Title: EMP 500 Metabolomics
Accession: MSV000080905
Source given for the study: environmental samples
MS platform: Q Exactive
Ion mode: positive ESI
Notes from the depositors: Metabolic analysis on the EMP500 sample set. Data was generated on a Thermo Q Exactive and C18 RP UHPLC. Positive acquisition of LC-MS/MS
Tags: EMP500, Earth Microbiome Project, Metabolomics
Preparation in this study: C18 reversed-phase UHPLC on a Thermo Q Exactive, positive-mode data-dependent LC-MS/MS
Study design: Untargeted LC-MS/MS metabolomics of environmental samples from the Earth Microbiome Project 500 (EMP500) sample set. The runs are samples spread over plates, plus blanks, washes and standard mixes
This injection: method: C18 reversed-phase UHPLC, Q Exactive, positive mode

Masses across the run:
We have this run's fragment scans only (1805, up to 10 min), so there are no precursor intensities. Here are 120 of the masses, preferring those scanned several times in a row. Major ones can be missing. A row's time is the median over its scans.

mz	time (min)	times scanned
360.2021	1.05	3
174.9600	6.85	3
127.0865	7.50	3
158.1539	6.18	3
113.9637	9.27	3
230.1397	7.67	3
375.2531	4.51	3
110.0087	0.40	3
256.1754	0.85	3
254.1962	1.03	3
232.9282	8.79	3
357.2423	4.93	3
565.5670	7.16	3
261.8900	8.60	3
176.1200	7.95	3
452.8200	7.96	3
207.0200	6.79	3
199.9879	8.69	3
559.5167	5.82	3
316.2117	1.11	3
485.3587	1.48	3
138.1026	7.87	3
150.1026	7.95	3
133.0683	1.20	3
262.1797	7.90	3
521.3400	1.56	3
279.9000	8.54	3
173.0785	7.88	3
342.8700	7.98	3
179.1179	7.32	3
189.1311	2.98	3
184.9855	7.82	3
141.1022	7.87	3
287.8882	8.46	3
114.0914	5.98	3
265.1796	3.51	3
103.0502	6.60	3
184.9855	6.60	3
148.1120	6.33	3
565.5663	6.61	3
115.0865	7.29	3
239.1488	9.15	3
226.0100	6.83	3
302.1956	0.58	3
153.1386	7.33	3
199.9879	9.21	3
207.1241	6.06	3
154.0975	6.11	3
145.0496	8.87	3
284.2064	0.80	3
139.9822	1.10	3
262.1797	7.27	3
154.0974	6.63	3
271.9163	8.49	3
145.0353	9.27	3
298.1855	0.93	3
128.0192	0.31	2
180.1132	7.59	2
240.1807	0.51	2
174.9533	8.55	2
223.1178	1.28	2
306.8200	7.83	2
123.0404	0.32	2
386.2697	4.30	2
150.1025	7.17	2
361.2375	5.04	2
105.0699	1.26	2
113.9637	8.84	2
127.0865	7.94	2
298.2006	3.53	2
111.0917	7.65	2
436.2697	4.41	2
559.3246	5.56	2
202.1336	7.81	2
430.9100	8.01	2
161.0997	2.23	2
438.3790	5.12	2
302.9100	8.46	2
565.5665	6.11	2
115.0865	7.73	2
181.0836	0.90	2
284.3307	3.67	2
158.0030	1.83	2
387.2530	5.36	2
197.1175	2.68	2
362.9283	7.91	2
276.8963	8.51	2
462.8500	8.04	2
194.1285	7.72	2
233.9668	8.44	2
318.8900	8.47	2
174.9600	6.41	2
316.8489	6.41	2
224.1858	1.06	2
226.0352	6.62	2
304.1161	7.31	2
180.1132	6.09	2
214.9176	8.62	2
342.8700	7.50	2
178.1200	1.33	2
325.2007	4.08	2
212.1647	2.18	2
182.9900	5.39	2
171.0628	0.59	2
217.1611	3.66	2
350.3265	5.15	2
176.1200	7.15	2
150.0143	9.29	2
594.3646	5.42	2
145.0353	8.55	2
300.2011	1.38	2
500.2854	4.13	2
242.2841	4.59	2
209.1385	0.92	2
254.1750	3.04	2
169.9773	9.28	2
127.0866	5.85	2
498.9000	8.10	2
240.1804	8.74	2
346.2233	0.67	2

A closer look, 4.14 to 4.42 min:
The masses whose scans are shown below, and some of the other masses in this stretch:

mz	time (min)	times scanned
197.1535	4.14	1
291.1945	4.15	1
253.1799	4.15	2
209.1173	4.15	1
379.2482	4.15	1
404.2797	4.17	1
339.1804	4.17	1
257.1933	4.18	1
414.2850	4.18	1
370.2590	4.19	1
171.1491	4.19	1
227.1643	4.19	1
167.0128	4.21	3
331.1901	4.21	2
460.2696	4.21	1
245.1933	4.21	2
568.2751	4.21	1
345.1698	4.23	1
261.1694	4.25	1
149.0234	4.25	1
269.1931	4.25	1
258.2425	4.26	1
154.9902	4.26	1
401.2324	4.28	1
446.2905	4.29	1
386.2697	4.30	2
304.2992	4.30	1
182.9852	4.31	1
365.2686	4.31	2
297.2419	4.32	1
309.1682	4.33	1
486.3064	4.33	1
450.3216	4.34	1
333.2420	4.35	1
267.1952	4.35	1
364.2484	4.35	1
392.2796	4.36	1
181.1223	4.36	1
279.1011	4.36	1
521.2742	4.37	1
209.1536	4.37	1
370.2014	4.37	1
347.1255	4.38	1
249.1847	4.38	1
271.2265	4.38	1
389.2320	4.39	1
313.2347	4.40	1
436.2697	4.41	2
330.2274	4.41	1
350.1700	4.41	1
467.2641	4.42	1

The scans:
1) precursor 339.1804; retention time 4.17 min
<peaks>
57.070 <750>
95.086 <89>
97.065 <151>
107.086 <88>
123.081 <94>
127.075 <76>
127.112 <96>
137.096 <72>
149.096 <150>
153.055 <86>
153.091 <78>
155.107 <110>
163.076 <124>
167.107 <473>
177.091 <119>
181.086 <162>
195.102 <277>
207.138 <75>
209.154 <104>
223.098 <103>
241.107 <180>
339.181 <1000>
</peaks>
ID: Peaks explained: 241.107 C12H17O5+, 195.102 C11H15O3+, 167.107 C10H15O2+, 57.070 C4H9+. The ion is C18H27O6+.

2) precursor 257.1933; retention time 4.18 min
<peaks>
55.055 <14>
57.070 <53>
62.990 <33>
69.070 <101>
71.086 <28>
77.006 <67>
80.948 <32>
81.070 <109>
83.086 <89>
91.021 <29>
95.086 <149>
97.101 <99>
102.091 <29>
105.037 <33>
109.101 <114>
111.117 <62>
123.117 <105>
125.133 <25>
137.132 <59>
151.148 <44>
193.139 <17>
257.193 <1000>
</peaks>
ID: Low-mass fragments fit 123.117 C9H15+, 109.101 C8H13+, 95.086 C7H11+, 81.070 C6H9+, 69.070 C5H9+.

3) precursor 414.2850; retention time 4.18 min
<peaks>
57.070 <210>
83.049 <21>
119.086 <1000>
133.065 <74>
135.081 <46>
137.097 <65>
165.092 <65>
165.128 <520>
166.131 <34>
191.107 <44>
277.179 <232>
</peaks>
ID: C22H40NO6+; most likely C22H36O6 as [M+NH4]+. No structure assigned.

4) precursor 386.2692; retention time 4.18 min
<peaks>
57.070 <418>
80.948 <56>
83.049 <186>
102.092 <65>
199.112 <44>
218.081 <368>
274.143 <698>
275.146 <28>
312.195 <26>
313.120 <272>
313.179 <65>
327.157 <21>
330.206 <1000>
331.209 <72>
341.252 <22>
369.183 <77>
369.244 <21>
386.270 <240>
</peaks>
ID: Assigned ions: 330.206 C20H28NO3+, 274.143 C16H20NO3+, 218.081 C12H12NO3+, 57.070 C4H9+. C24H36NO3+; most likely C24H35NO3 as [M+H]+. No structure assigned.

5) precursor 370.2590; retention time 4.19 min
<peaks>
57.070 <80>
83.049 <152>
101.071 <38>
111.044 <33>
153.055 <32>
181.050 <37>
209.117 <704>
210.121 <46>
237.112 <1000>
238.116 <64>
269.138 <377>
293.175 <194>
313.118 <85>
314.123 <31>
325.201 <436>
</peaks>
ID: Ion formula probably C20H36NO5+.

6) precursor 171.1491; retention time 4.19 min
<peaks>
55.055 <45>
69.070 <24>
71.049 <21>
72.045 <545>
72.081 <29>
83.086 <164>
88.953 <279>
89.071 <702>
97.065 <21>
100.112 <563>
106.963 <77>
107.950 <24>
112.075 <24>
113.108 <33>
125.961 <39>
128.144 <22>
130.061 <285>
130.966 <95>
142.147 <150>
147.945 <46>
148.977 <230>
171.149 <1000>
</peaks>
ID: C9H19N2O+; most likely C9H18N2O as [M+H]+. No structure assigned.

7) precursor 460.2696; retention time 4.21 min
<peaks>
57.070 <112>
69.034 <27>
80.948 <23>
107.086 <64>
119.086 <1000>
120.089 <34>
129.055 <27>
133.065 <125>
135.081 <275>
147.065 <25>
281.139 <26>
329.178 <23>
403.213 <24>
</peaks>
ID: C26H38NO6+; most likely C26H34O6 as [M+NH4]+. No structure assigned. A better scan would help confirm this.

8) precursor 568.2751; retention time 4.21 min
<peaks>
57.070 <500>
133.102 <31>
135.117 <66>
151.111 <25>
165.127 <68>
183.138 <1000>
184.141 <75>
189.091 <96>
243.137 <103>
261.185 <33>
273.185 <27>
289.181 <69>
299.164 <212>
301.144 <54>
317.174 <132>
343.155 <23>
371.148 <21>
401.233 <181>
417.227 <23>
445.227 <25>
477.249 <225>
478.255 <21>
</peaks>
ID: Ion formula probably C28H42NO11+. A better scan would help confirm this.

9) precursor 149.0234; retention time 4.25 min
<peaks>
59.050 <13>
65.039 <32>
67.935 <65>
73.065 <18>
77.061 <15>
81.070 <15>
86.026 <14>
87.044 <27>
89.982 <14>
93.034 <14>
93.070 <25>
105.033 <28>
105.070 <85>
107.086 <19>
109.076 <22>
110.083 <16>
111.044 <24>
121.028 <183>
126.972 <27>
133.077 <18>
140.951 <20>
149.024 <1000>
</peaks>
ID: Assigned product ions: 121.028 C7H5O2+, 105.033 C7H5O+, 93.034 C6H5O+, 65.039 C5H5+. The ion is C8H5O3+.

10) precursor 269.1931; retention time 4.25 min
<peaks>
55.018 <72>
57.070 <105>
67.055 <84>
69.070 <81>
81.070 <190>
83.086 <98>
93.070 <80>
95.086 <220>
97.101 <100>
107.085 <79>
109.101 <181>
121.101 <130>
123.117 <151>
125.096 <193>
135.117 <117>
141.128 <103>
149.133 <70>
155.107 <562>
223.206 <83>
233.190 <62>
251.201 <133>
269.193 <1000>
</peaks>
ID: Low-mass fragments fit 125.096 C8H13O+, 123.117 C9H15+, 109.101 C8H13+, 95.086 C7H11+, 81.070 C6H9+.

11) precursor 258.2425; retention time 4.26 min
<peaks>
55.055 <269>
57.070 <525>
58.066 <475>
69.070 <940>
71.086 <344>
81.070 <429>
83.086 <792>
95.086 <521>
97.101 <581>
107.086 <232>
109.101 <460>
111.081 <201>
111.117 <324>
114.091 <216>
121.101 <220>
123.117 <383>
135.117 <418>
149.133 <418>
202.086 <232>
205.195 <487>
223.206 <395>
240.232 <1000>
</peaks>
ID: The ion is C15H32NO2+.

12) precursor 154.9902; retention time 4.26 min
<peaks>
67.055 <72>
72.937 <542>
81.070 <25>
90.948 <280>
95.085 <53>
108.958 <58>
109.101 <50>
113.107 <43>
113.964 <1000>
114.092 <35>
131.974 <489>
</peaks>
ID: Reads as inorganic or metal-containing ion.

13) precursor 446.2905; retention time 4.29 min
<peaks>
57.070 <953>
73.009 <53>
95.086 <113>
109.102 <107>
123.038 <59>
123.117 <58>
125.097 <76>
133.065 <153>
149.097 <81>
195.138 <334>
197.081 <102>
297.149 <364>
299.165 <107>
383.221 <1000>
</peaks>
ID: Assigned product ions: 383.221 C24H31O4+, 57.070 C4H9+. C26H40NO5+; most likely C26H36O5 as [M+NH4]+. No structure assigned.

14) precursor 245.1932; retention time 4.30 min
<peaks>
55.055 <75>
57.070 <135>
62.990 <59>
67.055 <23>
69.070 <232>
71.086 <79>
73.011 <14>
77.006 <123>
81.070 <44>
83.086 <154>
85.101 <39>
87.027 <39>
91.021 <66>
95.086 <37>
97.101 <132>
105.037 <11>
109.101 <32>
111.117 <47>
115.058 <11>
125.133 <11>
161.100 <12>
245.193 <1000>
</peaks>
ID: C14H29OS+; most likely C14H28OS as [M+H]+. No structure assigned.

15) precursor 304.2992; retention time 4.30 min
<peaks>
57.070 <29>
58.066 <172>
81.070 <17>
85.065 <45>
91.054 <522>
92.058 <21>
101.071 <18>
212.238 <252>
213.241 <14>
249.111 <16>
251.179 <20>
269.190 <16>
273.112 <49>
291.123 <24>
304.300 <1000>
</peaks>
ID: Tentatively Benzododecinium, CCCCCCCCCCCC[N+](C)(C)Cc1ccccc1 or a related isomer (C21H38N, [M]+). Likely class: Benzene and substituted derivatives.

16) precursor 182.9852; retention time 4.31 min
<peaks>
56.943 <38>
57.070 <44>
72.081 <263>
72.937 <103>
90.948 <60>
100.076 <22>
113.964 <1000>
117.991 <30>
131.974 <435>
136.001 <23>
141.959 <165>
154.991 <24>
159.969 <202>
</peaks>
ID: Reads as iron adduct ion (FeC5H7N2O2+).

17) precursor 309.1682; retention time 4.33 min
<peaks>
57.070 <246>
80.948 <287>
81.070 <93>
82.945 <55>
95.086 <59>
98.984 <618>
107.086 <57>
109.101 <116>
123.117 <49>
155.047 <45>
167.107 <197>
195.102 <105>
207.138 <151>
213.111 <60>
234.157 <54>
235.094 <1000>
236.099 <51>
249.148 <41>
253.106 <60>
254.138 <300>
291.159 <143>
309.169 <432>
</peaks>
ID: Neutral losses: H2O to 291.159. Low-mass fragments fit 109.101 C8H13+, 107.086 C8H11+, 95.086 C7H11+, 81.070 C6H9+, 57.070 C4H9+.

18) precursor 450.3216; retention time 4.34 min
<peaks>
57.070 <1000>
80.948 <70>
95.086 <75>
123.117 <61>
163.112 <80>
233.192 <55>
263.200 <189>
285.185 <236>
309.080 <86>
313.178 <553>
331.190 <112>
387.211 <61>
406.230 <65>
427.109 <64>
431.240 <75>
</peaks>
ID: Peaks explained: 263.200 C17H27O2+, 163.112 C11H15O+, 123.117 C9H15+, 95.086 C7H11+, 57.070 C4H9+. C26H44NO5+; most likely C26H40O5 as [M+NH4]+. No structure assigned.

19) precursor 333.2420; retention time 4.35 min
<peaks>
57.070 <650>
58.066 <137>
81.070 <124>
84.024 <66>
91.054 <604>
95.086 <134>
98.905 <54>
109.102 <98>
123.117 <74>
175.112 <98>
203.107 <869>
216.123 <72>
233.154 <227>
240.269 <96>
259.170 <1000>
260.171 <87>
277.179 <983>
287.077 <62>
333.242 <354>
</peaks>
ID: Fragments: 277.179 C17H25O3+, 259.170 C17H23O2+. C21H33O3+; most likely C21H32O3 as [M+H]+. No structure assigned.

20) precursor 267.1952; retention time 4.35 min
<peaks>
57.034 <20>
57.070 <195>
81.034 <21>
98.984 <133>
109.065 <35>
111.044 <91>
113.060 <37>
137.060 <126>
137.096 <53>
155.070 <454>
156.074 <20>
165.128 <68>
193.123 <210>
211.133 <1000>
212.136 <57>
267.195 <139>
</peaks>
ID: C16H27O3+; most likely C16H26O3 as [M+H]+. No structure assigned.

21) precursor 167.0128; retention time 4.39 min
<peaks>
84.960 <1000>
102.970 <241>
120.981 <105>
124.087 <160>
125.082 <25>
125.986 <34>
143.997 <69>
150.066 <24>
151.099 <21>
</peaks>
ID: Reads as calcium adduct ion (CaC5H7N2O2+).

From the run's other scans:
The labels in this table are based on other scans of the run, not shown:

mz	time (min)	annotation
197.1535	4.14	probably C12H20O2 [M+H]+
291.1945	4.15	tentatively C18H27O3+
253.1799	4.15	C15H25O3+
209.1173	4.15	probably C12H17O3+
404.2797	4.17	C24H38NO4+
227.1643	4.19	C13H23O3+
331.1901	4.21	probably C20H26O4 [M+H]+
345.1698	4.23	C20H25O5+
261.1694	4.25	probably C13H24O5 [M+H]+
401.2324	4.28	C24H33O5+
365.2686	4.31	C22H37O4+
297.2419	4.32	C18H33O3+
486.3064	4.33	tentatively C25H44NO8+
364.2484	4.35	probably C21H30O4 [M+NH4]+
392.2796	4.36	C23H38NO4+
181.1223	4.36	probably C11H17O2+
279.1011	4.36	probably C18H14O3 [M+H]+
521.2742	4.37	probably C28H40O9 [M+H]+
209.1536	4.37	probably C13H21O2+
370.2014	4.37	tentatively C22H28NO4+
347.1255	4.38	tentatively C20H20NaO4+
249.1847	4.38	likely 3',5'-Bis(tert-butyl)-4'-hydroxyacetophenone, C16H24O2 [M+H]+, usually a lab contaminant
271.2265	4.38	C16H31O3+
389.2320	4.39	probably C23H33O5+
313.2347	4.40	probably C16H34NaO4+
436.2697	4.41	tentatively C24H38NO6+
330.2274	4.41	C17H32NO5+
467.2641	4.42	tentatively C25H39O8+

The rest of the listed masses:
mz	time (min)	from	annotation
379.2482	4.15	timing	probably [M+H-H2O]+ of the molecule that gives 414.2850 (C22H36O6)
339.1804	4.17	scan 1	C18H27O6+
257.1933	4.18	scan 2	unknown
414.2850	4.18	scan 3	probably C22H36O6 [M+NH4]+
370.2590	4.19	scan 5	tentatively C20H36NO5+
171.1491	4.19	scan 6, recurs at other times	probably C9H18N2O [M+H]+ (perhaps background, or a peak's tail)
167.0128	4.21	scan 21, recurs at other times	probably a calcium adduct ion (perhaps background, or a peak's tail)
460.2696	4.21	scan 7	probably C26H34O6 [M+NH4]+
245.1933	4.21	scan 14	probably C14H28OS [M+H]+
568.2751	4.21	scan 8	tentatively C28H42NO11+
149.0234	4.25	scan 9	probably C8H5O3+
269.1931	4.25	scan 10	unknown
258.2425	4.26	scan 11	C15H32NO2+
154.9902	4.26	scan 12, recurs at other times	probably an inorganic or metal-containing ion (perhaps background, or a peak's tail)
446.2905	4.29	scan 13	probably C26H36O5 [M+NH4]+
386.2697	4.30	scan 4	probably C24H35NO3 [M+H]+
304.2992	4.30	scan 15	tentatively Benzododecinium or an isomer, C21H38N [M]+, usually a lab contaminant
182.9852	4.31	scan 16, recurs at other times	probably an iron adduct ion (perhaps background, or a peak's tail)
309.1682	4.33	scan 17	unknown
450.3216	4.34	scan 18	probably C26H40O5 [M+NH4]+
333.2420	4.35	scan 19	probably C21H32O3 [M+H]+
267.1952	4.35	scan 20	probably C16H26O3 [M+H]+
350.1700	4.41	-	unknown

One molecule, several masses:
- At 4.18 min, 2 masses probably come from one molecule, C22H36O6: 414.2850 [M+NH4]+ and 379.2482 [M+H-H2O]+.